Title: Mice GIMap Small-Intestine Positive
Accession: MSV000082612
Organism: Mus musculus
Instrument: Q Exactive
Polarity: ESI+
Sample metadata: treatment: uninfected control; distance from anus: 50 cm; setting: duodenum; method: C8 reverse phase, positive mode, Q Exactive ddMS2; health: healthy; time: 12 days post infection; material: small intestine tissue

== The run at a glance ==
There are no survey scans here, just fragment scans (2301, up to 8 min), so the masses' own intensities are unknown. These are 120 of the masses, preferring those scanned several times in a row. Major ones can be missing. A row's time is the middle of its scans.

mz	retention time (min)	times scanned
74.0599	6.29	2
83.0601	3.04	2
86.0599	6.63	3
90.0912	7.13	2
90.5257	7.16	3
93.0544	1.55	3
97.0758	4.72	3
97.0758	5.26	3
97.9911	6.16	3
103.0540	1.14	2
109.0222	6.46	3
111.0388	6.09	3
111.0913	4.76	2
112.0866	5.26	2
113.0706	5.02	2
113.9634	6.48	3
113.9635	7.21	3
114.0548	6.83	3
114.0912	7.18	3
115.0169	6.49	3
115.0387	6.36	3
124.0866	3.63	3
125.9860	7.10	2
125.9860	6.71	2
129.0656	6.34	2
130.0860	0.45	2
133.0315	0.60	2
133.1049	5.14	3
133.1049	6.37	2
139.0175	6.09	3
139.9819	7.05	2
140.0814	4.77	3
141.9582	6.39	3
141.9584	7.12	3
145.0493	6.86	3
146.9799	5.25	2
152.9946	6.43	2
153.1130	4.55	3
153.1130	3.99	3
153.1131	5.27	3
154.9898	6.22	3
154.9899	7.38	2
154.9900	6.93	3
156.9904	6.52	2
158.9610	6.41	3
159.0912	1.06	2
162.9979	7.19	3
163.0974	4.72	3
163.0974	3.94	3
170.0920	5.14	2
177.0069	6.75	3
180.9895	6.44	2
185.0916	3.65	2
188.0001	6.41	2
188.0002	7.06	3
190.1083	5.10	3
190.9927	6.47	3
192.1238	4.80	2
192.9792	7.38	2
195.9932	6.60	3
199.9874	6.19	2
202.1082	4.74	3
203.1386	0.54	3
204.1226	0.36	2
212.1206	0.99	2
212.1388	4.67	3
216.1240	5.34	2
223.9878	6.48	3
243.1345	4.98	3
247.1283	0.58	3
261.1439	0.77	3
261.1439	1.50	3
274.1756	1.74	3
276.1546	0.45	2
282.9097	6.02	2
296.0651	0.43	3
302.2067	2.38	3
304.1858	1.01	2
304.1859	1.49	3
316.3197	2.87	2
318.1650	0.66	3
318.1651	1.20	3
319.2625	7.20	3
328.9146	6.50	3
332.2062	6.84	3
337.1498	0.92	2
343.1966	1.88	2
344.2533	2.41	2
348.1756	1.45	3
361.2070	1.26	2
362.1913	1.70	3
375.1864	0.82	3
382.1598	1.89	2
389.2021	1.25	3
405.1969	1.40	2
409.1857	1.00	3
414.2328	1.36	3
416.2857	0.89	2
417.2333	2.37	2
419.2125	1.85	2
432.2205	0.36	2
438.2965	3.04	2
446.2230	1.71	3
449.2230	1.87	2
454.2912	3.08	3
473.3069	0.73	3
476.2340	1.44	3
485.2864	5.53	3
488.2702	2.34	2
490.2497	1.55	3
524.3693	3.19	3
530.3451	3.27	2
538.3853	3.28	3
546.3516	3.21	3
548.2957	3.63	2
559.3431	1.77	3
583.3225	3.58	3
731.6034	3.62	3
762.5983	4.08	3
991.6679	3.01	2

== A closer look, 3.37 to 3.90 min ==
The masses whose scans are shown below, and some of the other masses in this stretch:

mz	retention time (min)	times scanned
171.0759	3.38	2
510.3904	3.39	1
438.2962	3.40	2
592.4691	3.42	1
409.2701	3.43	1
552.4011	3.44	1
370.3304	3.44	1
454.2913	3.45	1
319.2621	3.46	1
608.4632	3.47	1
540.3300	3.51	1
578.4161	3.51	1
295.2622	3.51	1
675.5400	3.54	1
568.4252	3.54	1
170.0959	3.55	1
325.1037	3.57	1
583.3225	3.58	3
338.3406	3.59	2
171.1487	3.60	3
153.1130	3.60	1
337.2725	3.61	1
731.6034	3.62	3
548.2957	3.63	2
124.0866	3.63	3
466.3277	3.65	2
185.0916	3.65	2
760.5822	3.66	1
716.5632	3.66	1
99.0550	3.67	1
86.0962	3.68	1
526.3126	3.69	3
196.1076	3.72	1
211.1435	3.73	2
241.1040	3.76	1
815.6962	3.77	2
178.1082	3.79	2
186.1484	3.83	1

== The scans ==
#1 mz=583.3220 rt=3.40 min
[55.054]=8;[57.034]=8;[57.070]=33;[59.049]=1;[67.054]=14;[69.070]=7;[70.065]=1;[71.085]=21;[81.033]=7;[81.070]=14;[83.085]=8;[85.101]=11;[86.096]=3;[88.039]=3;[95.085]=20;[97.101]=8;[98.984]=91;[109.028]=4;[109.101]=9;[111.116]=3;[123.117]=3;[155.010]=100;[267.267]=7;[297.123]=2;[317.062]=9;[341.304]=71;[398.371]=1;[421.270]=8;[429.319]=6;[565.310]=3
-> Probably LPI 18:0, C27H53O12P, as [M+H-H2O]+. Confidence 0.85.
Fragment ions:
- 55.054 = C4H7+
- 57.034 = C3H5O+
- 57.070 = C4H9+
- 67.054 = C5H7+
- 69.070 = C5H9+
- 71.085 = C5H11+
- 81.033 = C5H5O+
- 81.070 = C6H9+
- 83.085 = C6H11+
- 85.101 = C6H13+
- 95.085 = C7H11+
- 97.101 = C7H13+
- 98.984 = H4O4P+
- 109.101 = C8H13+
- 155.010 = C3H8O5P+
- 267.267 = C18H35O+
- 317.062 = C9H18O10P+
- 341.304 = C21H41O3+
- 421.270 = C21H42O6P+
- 429.319 = C24H45O6+

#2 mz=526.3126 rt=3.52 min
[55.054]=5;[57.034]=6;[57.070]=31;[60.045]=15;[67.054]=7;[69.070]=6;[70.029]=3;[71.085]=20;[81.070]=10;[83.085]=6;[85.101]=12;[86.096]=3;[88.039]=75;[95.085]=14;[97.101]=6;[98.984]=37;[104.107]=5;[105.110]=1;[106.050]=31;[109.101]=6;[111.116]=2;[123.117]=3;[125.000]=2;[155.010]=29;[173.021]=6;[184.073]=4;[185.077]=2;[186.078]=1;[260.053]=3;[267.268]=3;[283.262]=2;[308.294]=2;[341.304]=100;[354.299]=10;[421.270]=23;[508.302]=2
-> Tentatively the lipid LPS 18:0 (C24H48NO9P, [M+H]+). Confidence 0.70.
Fragment ions:
- 55.054 = C4H7+
- 57.034 = C3H5O+
- 57.070 = C4H9+
- 60.045 = C2H6NO+
- 67.054 = C5H7+
- 69.070 = C5H9+
- 71.085 = C5H11+
- 81.070 = C6H9+
- 83.085 = C6H11+
- 85.101 = C6H13+
- 88.039 = C3H6NO2+
- 95.085 = C7H11+
- 97.101 = C7H13+
- 98.984 = H4O4P+
- 104.107 = C5H14NO+
- 106.050 = C3H8NO3+
- 109.101 = C8H13+
- 155.010 = C3H8O5P+
- 173.021 = C3H10O6P+
- 184.073 = C5H15NO4P+
- 341.304 = C21H41O3+
- 354.299 = C21H40NO3+
- 421.270 = C21H42O6P+

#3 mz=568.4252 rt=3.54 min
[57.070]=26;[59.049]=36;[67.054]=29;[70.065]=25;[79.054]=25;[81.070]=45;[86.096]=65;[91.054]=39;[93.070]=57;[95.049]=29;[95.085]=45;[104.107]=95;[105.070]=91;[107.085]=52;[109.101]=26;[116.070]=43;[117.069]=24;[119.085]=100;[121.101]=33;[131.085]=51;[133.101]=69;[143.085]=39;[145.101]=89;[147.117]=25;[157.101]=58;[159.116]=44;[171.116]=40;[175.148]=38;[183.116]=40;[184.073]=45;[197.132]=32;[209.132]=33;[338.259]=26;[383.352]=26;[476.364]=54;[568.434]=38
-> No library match. Formula candidates: C38H54N3O+, score 0.11. Low-mass fragments fit 171.116 C13H15+, 159.116 C12H15+, 157.101 C12H13+, 147.117 C11H15+, 145.101 C11H13+, 143.085 C11H11+, 133.101 C10H13+, 131.085 C10H11+, 121.101 C9H13+, 119.085 C9H11+, 117.069 C9H9+, 116.070 C5H10NO2+, 109.101 C8H13+, 107.085 C8H11+, 105.070 C8H9+, 104.107 C5H14NO+, 95.085 C7H11+, 95.049 C6H7O+, 93.070 C7H9+, 91.054 C7H7+, 86.096 C5H12N+, 81.070 C6H9+, 79.054 C6H7+, 70.065 C4H8N+, 67.054 C5H7+, 59.049 C3H7O+, 57.070 C4H9+.

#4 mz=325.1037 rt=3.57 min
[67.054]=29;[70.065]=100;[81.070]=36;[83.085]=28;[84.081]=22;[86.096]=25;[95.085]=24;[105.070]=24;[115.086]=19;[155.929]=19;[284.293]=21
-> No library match. Formula candidates: C15H13N6O3+, score 0.43. Low-mass fragments fit 115.086 C5H11N2O+, 105.070 C8H9+, 95.085 C7H11+, 86.096 C5H12N+, 84.081 C5H10N+, 83.085 C6H11+, 81.070 C6H9+, 70.065 C4H8N+, 67.054 C5H7+.

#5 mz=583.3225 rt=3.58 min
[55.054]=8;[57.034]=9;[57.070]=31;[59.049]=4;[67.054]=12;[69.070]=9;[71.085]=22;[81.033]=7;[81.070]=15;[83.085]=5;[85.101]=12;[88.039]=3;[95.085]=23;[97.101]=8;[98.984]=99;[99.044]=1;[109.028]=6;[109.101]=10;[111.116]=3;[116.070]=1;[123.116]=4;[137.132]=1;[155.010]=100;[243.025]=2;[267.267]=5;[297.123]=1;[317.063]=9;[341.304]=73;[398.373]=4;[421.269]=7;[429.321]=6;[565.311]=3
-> Probably LPI 18:0, C27H53O12P, as [M+H-H2O]+. Confidence 0.85.
Fragment ions:
- 55.054 = C4H7+
- 57.034 = C3H5O+
- 57.070 = C4H9+
- 67.054 = C5H7+
- 69.070 = C5H9+
- 71.085 = C5H11+
- 81.033 = C5H5O+
- 81.070 = C6H9+
- 83.085 = C6H11+
- 85.101 = C6H13+
- 95.085 = C7H11+
- 97.101 = C7H13+
- 98.984 = H4O4P+
- 109.028 = C6H5O2+
- 109.101 = C8H13+
- 155.010 = C3H8O5P+
- 267.267 = C18H35O+
- 317.063 = C9H18O10P+
- 341.304 = C21H41O3+
- 421.269 = C21H42O6P+
- 429.321 = C24H45O6+

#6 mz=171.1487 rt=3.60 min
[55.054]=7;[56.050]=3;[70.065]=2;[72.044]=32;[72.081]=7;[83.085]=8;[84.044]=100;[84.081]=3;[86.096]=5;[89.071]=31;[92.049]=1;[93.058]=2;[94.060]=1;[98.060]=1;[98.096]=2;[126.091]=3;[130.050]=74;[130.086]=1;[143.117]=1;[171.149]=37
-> Tentative composition C9H19N2O+. Confidence 0.57.
Fragment ions:
- 55.054 = C4H7+
- 72.044 = C3H6NO+ (loss of C6H13N)
- 72.081 = C4H10N+ (loss of C5H9NO)
- 83.085 = C6H11+ (loss of C3H8N2O)
- 84.044 = C4H6NO+ (loss of C5H13N)
- 86.096 = C5H12N+ (loss of C4H7NO)
- 89.071 = C3H9N2O+ (loss of C6H10)
- 171.149 = C9H19N2O+ (precursor)

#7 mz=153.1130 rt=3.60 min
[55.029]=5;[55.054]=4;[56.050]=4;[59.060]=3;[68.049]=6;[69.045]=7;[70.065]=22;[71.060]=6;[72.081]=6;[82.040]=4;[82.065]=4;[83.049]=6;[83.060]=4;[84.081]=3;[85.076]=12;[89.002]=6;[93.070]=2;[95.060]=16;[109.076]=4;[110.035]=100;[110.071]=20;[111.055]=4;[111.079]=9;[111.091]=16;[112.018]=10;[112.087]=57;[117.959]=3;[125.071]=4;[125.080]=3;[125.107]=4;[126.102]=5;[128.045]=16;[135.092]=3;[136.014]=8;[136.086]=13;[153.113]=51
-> Composition C7H13N4+; not identified further. Confidence 0.94.
Fragment ions:
- 55.029 = C2H3N2+ (loss of C5H10N2)
- 68.049 = C4H6N+ (loss of C3H7N3)
- 69.045 = C3H5N2+ (loss of C4H8N2)
- 70.065 = C4H8N+ (loss of C3H5N3)
- 71.060 = C3H7N2+ (loss of C4H6N2)
- 72.081 = C4H10N+ (loss of C3H3N3)
- 82.065 = C5H8N+ (loss of C2H5N3)
- 83.060 = C4H7N2+ (loss of C3H6N2)
- 85.076 = C4H9N2+ (loss of C3H4N2)
- 95.060 = C5H7N2+ (loss of C2H6N2)
- 110.071 = C5H8N3+ (loss of C2H5N)
- 111.091 = C6H11N2+ (loss of CH2N2)
- 112.087 = C5H10N3+ (loss of C2H3N)
- 126.102 = C6H12N3+ (loss of HCN)
- 136.086 = C7H10N3+ (loss of NH3)
- 153.113 = C7H13N4+ (precursor)

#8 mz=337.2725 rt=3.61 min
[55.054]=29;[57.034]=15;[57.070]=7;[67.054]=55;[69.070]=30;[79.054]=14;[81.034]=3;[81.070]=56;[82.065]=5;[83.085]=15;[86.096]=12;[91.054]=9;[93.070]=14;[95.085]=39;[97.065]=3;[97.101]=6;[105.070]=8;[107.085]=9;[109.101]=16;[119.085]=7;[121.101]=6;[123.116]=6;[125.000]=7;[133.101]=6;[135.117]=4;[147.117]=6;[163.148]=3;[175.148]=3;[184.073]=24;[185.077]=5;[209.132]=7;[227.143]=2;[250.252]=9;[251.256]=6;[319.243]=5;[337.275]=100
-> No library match. Formula: undetermined. Low-mass fragments fit 147.117 C11H15+, 135.117 C10H15+, 133.101 C10H13+, 123.116 C9H15+, 121.101 C9H13+, 119.085 C9H11+, 109.101 C8H13+, 107.085 C8H11+, 105.070 C8H9+, 97.101 C7H13+, 97.065 C6H9O+, 95.085 C7H11+, 93.070 C7H9+, 91.054 C7H7+, 86.096 C5H12N+, 83.085 C6H11+, 82.065 C5H8N+, 81.070 C6H9+, 81.034 C5H5O+, 79.054 C6H7+, 69.070 C5H9+, 67.054 C5H7+, 57.070 C4H9+, 57.034 C3H5O+, 55.054 C4H7+.

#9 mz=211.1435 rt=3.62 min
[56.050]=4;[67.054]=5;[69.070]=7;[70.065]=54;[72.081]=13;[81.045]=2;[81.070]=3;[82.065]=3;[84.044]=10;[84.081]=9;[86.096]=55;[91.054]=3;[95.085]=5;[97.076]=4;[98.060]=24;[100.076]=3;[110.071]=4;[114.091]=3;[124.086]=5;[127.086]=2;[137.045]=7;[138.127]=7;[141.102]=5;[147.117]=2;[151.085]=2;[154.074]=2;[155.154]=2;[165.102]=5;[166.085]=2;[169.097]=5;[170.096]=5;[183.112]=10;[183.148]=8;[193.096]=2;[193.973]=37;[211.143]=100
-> Likely Cyclo(proline-leucine), CC(C)CC1NC(=O)C2CCCN2C1=O or a close isomer (C11H18N2O2, [M+H]+). Confidence 0.83. Likely class: Carboxylic acids and derivatives.
Fragment ions:
- 56.050 = C3H6N+
- 67.054 = C5H7+
- 69.070 = C5H9+
- 70.065 = C4H8N+
- 72.081 = C4H10N+
- 81.070 = C6H9+
- 82.065 = C5H8N+
- 84.044 = C4H6NO+
- 84.081 = C5H10N+
- 86.096 = C5H12N+
- 91.054 = C7H7+
- 95.085 = C7H11+
- 97.076 = C5H9N2+
- 98.060 = C5H8NO+
- 100.076 = C5H10NO+
- 114.091 = C6H12NO+ (loss of C5H7NO)
- 127.086 = C6H11N2O+ (loss of C5H8O)
- 138.127 = C9H16N+ (loss of C2H3NO2)
- 141.102 = C7H13N2O+ (loss of C4H6O)
- 165.102 = C9H13N2O+ (loss of C2H6O)
- 169.097 = C8H13N2O2+ (loss of C3H6)
- 183.112 = C9H15N2O2+ (loss of C2H4)
- 183.148 = C10H19N2O+ (loss of CO)
- 211.143 = C11H19N2O2+ (precursor)
Candidates for C11H18N2O2 [M+H]+, with the chance of each:
- Cyclo(proline-leucine), CC(C)CC1NC(=O)C2CCCN2C1=O: 34%
- none of these: 66%

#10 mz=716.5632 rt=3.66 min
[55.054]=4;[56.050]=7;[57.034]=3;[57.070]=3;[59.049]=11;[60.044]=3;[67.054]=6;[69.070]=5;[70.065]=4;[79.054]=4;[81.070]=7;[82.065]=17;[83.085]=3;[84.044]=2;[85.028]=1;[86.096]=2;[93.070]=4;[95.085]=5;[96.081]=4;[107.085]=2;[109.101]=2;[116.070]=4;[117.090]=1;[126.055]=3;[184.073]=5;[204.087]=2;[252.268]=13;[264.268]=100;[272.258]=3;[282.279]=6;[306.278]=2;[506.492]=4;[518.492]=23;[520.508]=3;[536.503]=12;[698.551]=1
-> Probably HexCer 34:1;O3, C40H77NO9, as [M+H]+. Confidence 0.70.
Fragment ions:
- 56.050 = C3H6N+
- 59.049 = C3H7O+
- 67.054 = C5H7+
- 69.070 = C5H9+
- 70.065 = C4H8N+
- 81.070 = C6H9+
- 82.065 = C5H8N+
- 95.085 = C7H11+
- 96.081 = C6H10N+
- 252.268 = C17H34N+
- 264.268 = C18H34N+
- 282.279 = C18H36NO+
- 506.492 = C33H64NO2+
- 518.492 = C34H64NO2+
- 536.503 = C34H66NO3+

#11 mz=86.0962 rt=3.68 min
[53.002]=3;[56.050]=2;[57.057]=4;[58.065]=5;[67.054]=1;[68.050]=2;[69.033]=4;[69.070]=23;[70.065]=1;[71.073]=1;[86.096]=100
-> Ion C5H12N+, likely [M+H]+ of C5H11N; structure open. Confidence 0.76.
Fragment ions:
- 56.050 = C3H6N+ (loss of C2H6)
- 58.065 = C3H8N+ (loss of C2H4)
- 69.070 = C5H9+ (loss of NH3)
- 86.096 = C5H12N+ (precursor)

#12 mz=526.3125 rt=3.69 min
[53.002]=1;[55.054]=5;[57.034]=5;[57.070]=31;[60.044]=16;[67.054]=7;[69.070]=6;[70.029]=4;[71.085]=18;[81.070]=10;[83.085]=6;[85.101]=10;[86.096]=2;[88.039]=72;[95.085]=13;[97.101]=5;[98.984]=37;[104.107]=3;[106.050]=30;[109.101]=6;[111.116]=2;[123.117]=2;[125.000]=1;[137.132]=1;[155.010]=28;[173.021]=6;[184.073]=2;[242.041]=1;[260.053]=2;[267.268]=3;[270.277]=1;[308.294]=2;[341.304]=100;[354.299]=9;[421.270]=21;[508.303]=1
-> Tentatively the lipid LPS 18:0 (C24H48NO9P, [M+H]+). Confidence 0.70.
Fragment ions:
- 55.054 = C4H7+
- 57.034 = C3H5O+
- 57.070 = C4H9+
- 60.044 = C2H6NO+
- 67.054 = C5H7+
- 69.070 = C5H9+
- 70.029 = C3H4NO+
- 71.085 = C5H11+
- 81.070 = C6H9+
- 83.085 = C6H11+
- 85.101 = C6H13+
- 88.039 = C3H6NO2+
- 95.085 = C7H11+
- 97.101 = C7H13+
- 98.984 = H4O4P+
- 106.050 = C3H8NO3+
- 109.101 = C8H13+
- 155.010 = C3H8O5P+
- 173.021 = C3H10O6P+
- 341.304 = C21H41O3+
- 354.299 = C21H40NO3+
- 421.270 = C21H42O6P+

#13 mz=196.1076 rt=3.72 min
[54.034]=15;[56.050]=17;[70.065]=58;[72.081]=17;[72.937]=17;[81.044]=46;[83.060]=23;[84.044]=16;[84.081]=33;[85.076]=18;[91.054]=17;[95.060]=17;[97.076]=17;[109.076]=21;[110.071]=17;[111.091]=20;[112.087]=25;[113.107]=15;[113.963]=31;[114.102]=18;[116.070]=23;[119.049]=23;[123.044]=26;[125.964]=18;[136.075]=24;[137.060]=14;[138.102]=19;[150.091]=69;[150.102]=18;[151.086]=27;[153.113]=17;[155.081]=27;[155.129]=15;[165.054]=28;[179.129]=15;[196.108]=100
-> Tentative composition C9H14N3O2+. Confidence 0.76.
Fragment ions:
- 54.034 = C3H4N+
- 56.050 = C3H6N+
- 70.065 = C4H8N+
- 72.081 = C4H10N+
- 81.044 = C4H5N2+
- 83.060 = C4H7N2+
- 84.044 = C4H6NO+
- 84.081 = C5H10N+
- 85.076 = C4H9N2+
- 91.054 = C7H7+
- 95.060 = C5H7N2+
- 97.076 = C5H9N2+ (loss of C4H5NO2)
- 109.076 = C6H9N2+ (loss of C3H5NO2)
- 110.071 = C5H8N3+ (loss of C4H6O2)
- 111.091 = C6H11N2+ (loss of C3H3NO2)
- 112.087 = C5H10N3+ (loss of C4H4O2)
- 113.107 = C6H13N2+ (loss of C3HNO2)
- 114.102 = C5H12N3+ (loss of C4H2O2)
- 116.070 = C5H10NO2+ (loss of C4H4N2)
- 119.049 = C8H7O+ (loss of CH7N3O)
- 123.044 = C7H7O2+ (loss of C2H7N3)
- 136.075 = C8H10NO+ (loss of CH4N2O)
- 137.060 = C8H9O2+ (loss of CH5N3)
- 138.102 = C7H12N3+ (loss of C2H2O2)
- 150.102 = C8H12N3+ (loss of CH2O2)
- 151.086 = C8H11N2O+ (loss of CH3NO)
- 155.081 = C7H11N2O2+ (loss of C2H3N)
- 196.108 = C9H14N3O2+ (precursor)

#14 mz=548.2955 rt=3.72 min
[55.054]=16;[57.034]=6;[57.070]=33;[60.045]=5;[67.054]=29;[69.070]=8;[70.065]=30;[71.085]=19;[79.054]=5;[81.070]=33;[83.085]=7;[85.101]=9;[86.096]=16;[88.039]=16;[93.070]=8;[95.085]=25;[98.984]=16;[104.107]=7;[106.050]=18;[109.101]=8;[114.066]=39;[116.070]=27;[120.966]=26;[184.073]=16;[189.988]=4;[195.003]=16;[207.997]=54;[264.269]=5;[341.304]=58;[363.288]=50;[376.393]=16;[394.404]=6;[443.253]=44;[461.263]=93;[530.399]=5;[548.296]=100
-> Probably LPS 18:0, C24H48NO9P, as [M+Na]+. Confidence 0.89.
Fragment ions:
- 55.054 = C4H7+
- 57.034 = C3H5O+
- 57.070 = C4H9+
- 60.045 = C2H6NO+
- 67.054 = C5H7+
- 69.070 = C5H9+
- 70.065 = C4H8N+
- 71.085 = C5H11+
- 79.054 = C6H7+
- 81.070 = C6H9+
- 83.085 = C6H11+
- 85.101 = C6H13+
- 86.096 = C5H12N+
- 88.039 = C3H6NO2+
- 93.070 = C7H9+
- 95.085 = C7H11+
- 104.107 = C5H14NO+
- 106.050 = C3H8NO3+
- 109.101 = C8H13+
- 116.070 = C5H10NO2+
- 189.988 = C3H6NNaO5P+
- 195.003 = C3H9NaO6P+
- 207.997 = C3H8NNaO6P+
- 341.304 = C21H41O3+
- 363.288 = C23H39O3+
- 461.263 = C21H43NaO7P+ (loss of C3H5NO2)
- 548.296 = C24H48NNaO9P+ (precursor)

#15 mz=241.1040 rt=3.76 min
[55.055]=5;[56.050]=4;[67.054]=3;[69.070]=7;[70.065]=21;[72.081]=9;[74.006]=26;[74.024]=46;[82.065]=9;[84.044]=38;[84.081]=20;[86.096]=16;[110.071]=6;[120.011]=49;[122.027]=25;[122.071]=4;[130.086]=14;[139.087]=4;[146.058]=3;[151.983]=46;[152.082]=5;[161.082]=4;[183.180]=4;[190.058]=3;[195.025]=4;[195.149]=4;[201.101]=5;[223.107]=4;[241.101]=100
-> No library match. Formula: undetermined. Low-mass fragments fit 139.087 C7H11N2O+, 122.071 C6H8N3+, 110.071 C5H8N3+, 86.096 C5H12N+, 84.081 C5H10N+, 84.044 C4H6NO+, 82.065 C5H8N+, 74.024 C2H4NO2+, 72.081 C4H10N+, 69.070 C5H9+, 67.054 C5H7+, 55.055 C4H7+.

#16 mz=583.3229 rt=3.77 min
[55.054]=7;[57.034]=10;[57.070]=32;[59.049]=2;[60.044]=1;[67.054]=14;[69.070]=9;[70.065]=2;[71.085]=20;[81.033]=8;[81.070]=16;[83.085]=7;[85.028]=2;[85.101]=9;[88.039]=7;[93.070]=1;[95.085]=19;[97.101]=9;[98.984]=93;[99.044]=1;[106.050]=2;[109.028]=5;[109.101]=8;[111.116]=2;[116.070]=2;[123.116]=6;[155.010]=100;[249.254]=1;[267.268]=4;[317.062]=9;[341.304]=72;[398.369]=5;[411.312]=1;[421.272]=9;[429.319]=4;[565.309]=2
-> Probably LPI 18:0, C27H53O12P, as [M+H-H2O]+. Confidence 0.85.
Fragment ions:
- 55.054 = C4H7+
- 57.034 = C3H5O+
- 57.070 = C4H9+
- 67.054 = C5H7+
- 69.070 = C5H9+
- 71.085 = C5H11+
- 81.033 = C5H5O+
- 81.070 = C6H9+
- 83.085 = C6H11+
- 85.101 = C6H13+
- 95.085 = C7H11+
- 97.101 = C7H13+
- 98.984 = H4O4P+
- 109.028 = C6H5O2+
- 109.101 = C8H13+
- 123.116 = C9H15+
- 155.010 = C3H8O5P+
- 267.268 = C18H35O+
- 317.062 = C9H18O10P+
- 341.304 = C21H41O3+
- 429.319 = C24H45O6+

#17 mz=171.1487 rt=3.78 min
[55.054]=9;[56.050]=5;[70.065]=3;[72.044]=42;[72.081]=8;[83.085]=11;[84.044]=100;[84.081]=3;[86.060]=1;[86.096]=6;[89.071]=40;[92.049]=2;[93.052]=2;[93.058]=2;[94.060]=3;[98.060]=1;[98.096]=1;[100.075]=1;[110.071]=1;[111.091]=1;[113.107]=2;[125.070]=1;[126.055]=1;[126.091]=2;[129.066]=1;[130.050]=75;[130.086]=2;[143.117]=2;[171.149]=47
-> Tentative composition C9H19N2O+. Confidence 0.57.
Fragment ions:
- 55.054 = C4H7+
- 56.050 = C3H6N+
- 72.044 = C3H6NO+ (loss of C6H13N)
- 72.081 = C4H10N+ (loss of C5H9NO)
- 83.085 = C6H11+ (loss of C3H8N2O)
- 84.044 = C4H6NO+ (loss of C5H13N)
- 86.096 = C5H12N+ (loss of C4H7NO)
- 89.071 = C3H9N2O+ (loss of C6H10)
- 171.149 = C9H19N2O+ (precursor)

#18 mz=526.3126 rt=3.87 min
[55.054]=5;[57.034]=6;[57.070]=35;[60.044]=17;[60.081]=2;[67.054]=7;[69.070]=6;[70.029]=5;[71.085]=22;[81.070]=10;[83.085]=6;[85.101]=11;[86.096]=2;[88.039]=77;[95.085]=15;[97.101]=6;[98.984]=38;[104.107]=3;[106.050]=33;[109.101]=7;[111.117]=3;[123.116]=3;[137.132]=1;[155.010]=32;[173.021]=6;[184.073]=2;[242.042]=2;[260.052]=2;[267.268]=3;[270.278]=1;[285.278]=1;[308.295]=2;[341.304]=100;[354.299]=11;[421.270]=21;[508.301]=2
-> Tentatively the lipid LPS 18:0 (C24H48NO9P, [M+H]+). Confidence 0.70.
Fragment ions:
- 55.054 = C4H7+
- 57.034 = C3H5O+
- 57.070 = C4H9+
- 60.044 = C2H6NO+
- 67.054 = C5H7+
- 69.070 = C5H9+
- 70.029 = C3H4NO+
- 71.085 = C5H11+
- 81.070 = C6H9+
- 83.085 = C6H11+
- 85.101 = C6H13+
- 88.039 = C3H6NO2+
- 95.085 = C7H11+
- 97.101 = C7H13+
- 98.984 = H4O4P+
- 106.050 = C3H8NO3+
- 109.101 = C8H13+
- 155.010 = C3H8O5P+
- 173.021 = C3H10O6P+
- 341.304 = C21H41O3+
- 354.299 = C21H40NO3+
- 421.270 = C21H42O6P+

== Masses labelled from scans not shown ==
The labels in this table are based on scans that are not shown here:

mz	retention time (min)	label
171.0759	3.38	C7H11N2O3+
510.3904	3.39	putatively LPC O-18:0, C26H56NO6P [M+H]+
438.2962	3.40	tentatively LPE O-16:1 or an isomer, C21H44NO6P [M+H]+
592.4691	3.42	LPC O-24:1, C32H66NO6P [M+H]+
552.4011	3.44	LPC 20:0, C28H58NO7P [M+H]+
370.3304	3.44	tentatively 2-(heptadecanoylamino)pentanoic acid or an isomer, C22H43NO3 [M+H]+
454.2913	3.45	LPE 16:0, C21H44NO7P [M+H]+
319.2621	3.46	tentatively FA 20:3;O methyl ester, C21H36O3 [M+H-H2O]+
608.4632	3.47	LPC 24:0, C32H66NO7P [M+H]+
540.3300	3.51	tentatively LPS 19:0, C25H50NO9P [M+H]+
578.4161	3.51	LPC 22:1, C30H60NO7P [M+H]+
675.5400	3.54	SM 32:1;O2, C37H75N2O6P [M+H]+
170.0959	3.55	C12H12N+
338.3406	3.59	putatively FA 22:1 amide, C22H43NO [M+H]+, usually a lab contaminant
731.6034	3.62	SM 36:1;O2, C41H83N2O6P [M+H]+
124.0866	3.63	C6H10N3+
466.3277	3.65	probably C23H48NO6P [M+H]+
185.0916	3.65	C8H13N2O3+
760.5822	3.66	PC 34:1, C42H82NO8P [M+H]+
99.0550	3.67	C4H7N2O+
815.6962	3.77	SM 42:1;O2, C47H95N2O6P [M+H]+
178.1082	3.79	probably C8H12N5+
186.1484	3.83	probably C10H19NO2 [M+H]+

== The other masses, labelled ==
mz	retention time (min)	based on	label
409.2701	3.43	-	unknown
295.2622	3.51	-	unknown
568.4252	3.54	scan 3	unknown
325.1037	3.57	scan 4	unknown
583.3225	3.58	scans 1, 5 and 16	likely LPI 18:0, C27H53O12P [M+H-H2O]+
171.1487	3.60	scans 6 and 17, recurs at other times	tentatively C9H19N2O+ (perhaps background, or a peak's tail)
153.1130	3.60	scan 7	C7H13N4+
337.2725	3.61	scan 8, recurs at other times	unknown (perhaps background, or a peak's tail)
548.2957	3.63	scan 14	likely LPS 18:0, C24H48NO9P [M+Na]+
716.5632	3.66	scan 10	likely HexCer 34:1;O3, C40H77NO9 [M+H]+
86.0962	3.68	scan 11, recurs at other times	probably C5H11N [M+H]+ (perhaps background, or a peak's tail)
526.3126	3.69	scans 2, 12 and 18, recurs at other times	tentatively LPS 18:0, C24H48NO9P [M+H]+ (perhaps background, or a peak's tail)
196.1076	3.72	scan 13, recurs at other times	tentatively C9H14N3O2+ (perhaps background, or a peak's tail)
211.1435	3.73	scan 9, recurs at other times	likely Cyclo(proline-leucine) or an isomer, C11H18N2O2 [M+H]+ (perhaps background, or a peak's tail)
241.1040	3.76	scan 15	unknown